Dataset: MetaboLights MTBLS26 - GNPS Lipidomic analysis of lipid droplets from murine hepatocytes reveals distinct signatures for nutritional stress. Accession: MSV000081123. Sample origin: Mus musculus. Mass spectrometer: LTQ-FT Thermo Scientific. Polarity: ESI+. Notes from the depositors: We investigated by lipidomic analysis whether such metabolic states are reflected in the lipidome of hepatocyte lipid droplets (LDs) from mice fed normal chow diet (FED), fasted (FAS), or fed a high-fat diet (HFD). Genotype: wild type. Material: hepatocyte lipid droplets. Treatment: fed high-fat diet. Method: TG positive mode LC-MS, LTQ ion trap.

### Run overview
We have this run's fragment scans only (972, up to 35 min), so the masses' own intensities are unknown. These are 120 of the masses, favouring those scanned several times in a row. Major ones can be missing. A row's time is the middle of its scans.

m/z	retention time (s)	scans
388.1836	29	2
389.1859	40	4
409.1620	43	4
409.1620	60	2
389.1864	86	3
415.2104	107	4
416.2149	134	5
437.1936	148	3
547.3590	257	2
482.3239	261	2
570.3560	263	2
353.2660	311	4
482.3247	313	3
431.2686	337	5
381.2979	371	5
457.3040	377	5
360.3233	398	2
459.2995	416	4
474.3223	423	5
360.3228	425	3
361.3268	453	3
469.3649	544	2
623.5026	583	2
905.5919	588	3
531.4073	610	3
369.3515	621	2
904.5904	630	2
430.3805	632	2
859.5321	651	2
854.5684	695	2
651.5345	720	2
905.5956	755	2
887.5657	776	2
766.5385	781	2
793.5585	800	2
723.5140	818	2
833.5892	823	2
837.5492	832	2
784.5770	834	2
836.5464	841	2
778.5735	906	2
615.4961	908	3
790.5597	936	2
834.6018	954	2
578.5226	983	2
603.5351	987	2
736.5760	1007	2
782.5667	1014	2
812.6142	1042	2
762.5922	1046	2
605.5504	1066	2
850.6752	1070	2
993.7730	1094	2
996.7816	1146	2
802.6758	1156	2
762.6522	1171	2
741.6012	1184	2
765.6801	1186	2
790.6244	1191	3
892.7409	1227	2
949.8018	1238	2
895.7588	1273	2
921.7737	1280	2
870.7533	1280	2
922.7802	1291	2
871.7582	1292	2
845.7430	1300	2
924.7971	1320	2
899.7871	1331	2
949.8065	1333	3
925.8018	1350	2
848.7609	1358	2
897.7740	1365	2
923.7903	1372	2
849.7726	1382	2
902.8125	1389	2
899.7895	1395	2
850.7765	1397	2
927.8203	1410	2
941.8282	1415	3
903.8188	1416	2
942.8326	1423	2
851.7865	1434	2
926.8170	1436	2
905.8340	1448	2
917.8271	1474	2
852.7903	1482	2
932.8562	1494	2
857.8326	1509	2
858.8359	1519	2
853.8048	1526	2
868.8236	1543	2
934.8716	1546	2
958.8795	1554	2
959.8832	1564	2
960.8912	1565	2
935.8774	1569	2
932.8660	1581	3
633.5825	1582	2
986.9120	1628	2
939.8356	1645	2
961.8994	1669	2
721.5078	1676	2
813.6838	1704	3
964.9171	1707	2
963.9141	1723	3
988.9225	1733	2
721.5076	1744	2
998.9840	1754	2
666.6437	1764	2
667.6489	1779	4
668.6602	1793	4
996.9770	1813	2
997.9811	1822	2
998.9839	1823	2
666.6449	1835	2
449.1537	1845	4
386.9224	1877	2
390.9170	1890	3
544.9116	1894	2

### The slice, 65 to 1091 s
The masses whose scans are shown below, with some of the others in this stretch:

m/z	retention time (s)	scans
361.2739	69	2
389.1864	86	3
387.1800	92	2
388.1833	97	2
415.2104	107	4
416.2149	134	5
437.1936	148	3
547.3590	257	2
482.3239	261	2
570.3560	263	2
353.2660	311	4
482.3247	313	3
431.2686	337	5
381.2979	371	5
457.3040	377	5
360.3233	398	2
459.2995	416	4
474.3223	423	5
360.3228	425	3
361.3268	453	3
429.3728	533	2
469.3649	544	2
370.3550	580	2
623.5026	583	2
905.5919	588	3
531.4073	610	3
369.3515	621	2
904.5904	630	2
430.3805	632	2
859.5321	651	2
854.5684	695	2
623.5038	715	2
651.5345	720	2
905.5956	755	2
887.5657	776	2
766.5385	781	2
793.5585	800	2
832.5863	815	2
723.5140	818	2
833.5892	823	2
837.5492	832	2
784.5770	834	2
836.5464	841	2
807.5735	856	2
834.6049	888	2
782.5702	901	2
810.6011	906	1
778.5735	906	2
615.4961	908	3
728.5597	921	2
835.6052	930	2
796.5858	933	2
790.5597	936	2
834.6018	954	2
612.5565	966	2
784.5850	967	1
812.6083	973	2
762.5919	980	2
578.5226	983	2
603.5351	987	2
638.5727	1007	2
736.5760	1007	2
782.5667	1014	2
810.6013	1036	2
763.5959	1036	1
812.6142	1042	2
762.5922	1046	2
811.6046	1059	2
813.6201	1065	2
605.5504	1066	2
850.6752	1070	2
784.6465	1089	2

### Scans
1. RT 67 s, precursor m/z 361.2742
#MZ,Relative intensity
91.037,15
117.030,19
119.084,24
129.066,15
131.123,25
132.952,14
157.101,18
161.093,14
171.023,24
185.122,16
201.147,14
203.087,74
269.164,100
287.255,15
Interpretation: Ion formula probably C23H37O3+. A better scan would help confirm this. Much of the strong signal is not assigned to this ion.

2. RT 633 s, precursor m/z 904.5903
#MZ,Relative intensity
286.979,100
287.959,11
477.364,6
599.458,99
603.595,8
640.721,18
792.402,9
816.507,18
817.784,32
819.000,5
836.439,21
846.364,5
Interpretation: Ion formula probably C47H87NO13P+. A better scan would help confirm this.

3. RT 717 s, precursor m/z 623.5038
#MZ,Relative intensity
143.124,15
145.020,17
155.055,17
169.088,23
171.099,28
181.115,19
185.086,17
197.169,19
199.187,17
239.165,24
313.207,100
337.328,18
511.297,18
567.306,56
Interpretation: Ion formula probably C41H67O4+. A better scan would help confirm this. Much of the strong signal is not assigned to this ion.

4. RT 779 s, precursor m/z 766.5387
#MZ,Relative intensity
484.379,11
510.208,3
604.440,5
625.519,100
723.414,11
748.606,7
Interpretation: Neutral losses: C2H8NO4P to 625.519. Ion C43H77NO8P+, likely [M+H]+ of C43H76NO8P; structure open.

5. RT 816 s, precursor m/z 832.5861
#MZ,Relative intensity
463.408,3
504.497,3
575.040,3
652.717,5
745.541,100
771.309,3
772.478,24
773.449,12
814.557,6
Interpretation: Ion formula probably C46H84NNaO8P+. This ion alone may not settle the call.

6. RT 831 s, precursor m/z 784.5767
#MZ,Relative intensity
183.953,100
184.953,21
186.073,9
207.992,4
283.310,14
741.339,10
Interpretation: Ion formula probably C44H81NO8P+. What was isolated is the M+2 isotope of that ion.

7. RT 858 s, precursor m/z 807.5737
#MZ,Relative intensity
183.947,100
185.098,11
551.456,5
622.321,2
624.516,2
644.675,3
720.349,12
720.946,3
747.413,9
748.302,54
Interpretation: Ion formula probably C46H81NO8P+. What was isolated is the M+1 isotope of that ion.

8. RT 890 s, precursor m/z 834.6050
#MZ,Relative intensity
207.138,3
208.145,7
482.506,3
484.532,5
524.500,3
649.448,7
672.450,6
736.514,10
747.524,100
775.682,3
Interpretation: Ion formula probably C46H86NNaO8P+. This ion alone may not settle the call.

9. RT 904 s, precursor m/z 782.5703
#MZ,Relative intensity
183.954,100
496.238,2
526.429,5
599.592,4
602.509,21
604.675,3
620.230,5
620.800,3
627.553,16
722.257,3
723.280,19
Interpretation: Neutral losses: C6H12O6 to 602.509. Ion formula probably C44H81NO8P+. A better scan would help confirm this. Much of the strong signal is not assigned to this ion.

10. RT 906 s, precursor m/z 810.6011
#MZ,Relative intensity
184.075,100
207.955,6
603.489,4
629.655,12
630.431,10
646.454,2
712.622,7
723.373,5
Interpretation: Peaks explained: 712.622 C46H82NO4+, 629.655 C44H85O+, 184.075 C12H10NO+. Ion C46H85NO8P+, likely [M+H]+ of C46H84NO8P; structure open. Likely class: Glycerophospholipids.

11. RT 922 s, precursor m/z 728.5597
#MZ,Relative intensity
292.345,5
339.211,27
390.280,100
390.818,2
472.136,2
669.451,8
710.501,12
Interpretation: A weak lead: PE O-36:3, C41H78NO7P, [M+H]+. A better scan would help confirm this.

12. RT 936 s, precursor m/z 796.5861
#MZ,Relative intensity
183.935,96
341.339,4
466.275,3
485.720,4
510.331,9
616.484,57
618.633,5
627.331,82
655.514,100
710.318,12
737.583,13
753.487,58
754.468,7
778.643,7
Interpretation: Ion formula probably C45H83NO8P+. A better scan would help confirm this. Much of the strong signal is not assigned to this ion.

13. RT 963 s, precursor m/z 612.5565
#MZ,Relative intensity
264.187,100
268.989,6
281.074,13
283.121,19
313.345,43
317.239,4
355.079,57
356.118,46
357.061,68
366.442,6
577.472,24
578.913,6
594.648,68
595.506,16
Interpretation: Ion formula probably C37H74NO5+. Much of the strong signal is not assigned to this ion.

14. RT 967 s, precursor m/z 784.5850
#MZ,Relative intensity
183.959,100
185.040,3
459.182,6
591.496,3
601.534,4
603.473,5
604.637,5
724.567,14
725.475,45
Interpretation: Neutral losses: C2H4O2 to 724.567. Ion formula probably C44H83NO8P+. Much of the strong signal is not assigned to this ion.

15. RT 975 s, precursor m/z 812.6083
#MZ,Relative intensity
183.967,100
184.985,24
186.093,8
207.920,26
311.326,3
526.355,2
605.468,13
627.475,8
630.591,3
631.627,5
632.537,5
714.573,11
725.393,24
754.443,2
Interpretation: Ion formula probably C46H85NO8P+. What was isolated is the M+2 isotope of that ion.

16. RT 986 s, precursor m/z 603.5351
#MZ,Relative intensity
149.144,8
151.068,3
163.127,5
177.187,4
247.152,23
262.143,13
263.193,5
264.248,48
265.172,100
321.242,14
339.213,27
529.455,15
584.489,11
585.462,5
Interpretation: Ion formula probably C39H71O4+. Much of the strong signal is not assigned to this ion.

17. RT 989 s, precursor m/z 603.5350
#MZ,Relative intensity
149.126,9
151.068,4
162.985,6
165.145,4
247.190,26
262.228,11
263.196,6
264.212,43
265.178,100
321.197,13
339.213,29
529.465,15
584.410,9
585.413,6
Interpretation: Peaks explained: 529.465 C35H61O3+, 265.178 C16H25O3+, 247.190 C13H27O4+. Ion formula probably C39H71O4+.

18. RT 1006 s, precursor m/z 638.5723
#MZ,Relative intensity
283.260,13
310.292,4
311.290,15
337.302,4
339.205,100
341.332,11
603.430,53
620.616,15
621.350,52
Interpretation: Ion formula probably C39H76NO5+. Much of the strong signal is not assigned to this ion.

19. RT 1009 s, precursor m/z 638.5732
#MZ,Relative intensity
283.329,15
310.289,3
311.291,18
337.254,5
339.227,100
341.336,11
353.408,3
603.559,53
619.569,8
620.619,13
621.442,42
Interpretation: Ion formula probably C39H76NO5+. A better scan would help confirm this. Much of the strong signal is not assigned to this ion.

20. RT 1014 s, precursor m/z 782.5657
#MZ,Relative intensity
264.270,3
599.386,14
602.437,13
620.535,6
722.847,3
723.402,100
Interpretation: Ion formula probably C44H81NO8P+. A better scan would help confirm this. Much of the strong signal is not assigned to this ion.

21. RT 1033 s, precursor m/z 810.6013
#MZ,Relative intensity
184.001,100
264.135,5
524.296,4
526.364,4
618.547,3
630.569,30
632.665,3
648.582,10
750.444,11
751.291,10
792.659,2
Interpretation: Fragments: 264.135 C11H23NO4P+, 184.001 C3H7NO6P+. Probably PC 38:4, C46H84NO8P, as [M+H]+.

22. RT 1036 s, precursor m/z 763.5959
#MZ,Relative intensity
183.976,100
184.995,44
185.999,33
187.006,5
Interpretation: A weak lead: PC 33:1, C41H80NO8P, [M+NH4]+.

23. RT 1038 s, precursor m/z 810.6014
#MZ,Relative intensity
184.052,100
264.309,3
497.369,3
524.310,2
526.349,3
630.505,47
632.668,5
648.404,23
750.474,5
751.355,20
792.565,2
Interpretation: A weak lead: PC 38:4, C46H84NO8P, [M+H]+.

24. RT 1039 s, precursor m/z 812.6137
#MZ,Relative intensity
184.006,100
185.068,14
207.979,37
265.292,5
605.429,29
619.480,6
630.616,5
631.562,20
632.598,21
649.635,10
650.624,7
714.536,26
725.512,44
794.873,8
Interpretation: A weak lead: PC 38:3, C46H86NO8P, [M+H]+. A better scan would help confirm this.

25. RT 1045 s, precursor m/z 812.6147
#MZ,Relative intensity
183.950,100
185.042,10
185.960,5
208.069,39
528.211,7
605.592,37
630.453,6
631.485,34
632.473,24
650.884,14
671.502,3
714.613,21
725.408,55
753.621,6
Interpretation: Ion formula probably C46H87NO8P+. A better scan would help confirm this. Much of the strong signal is not assigned to this ion.

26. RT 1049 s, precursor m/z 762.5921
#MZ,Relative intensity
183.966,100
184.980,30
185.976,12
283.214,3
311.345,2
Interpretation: Ion formula probably C42H83NO8P+. What was isolated is the M+2 isotope of that ion.

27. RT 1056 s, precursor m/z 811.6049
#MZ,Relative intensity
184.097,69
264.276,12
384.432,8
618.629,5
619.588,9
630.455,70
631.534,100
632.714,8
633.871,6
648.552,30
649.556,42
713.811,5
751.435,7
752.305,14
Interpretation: Neutral losses: C6H10O5 to 649.556. A weak lead: PC 38:4, C46H84NO8P, [M+H]+. What was isolated is the M+1 isotope of that ion.

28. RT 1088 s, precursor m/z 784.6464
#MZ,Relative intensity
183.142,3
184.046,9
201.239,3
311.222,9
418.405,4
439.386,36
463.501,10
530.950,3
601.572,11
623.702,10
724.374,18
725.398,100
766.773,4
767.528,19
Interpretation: Assigned ions: 418.405 C28H52NO+, 311.222 C18H31O4+. Ion formula probably C49H86NO6+. Much of the strong signal is not assigned to this ion.

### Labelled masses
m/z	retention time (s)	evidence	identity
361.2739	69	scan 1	tentatively C23H37O3+ (the spectrum may be mixed)
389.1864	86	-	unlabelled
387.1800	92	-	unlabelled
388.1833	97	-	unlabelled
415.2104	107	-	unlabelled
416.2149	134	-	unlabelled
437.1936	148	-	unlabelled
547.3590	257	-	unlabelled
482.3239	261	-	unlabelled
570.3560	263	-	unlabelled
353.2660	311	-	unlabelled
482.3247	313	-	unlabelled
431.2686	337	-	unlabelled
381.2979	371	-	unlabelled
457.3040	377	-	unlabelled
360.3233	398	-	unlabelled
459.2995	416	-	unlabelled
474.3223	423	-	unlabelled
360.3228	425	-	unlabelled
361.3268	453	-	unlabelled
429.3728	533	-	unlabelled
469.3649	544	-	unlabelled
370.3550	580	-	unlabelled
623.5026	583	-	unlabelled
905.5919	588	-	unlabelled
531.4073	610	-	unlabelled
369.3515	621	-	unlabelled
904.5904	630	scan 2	tentatively C47H87NO13P+
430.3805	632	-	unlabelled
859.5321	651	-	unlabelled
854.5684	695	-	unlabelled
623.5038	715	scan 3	tentatively C41H67O4+ (the spectrum may be mixed)
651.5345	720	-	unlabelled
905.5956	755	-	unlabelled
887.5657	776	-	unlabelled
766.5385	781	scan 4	probably C43H76NO8P [M+H]+
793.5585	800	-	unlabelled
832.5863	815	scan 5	tentatively C46H84NNaO8P+
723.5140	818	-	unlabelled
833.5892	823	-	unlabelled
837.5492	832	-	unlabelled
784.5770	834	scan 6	perhaps an isotope peak of C44H81NO8P+
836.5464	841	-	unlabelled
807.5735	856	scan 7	perhaps an isotope peak of C46H81NO8P+
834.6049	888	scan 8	tentatively C46H86NNaO8P+
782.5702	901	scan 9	tentatively C44H81NO8P+ (the spectrum may be mixed)
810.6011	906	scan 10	probably C46H84NO8P [M+H]+
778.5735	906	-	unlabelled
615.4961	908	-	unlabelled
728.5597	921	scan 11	tentatively PE O-36:3, C41H78NO7P [M+H]+
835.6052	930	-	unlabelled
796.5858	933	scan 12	tentatively C45H83NO8P+ (the spectrum may be mixed)
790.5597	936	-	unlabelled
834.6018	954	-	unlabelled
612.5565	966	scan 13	tentatively C37H74NO5+ (the spectrum may be mixed)
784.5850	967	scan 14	tentatively C44H83NO8P+ (the spectrum may be mixed)
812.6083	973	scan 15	perhaps an isotope peak of C46H85NO8P+
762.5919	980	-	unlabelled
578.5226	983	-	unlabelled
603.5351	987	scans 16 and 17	tentatively C39H71O4+ (the spectrum may be mixed)
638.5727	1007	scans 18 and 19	tentatively C39H76NO5+ (the spectrum may be mixed)
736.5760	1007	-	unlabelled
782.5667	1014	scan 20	tentatively C44H81NO8P+ (the spectrum may be mixed)
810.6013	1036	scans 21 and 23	likely PC 38:4, C46H84NO8P [M+H]+
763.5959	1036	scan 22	tentatively PC 33:1, C41H80NO8P [M+NH4]+
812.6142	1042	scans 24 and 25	tentatively PC 38:3, C46H86NO8P [M+H]+
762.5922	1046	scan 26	perhaps an isotope peak of C42H83NO8P+
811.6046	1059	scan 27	perhaps an isotope peak of C46H85NO8P+
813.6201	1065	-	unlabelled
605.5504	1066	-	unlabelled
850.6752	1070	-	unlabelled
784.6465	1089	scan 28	tentatively C49H86NO6+ (the spectrum may be mixed)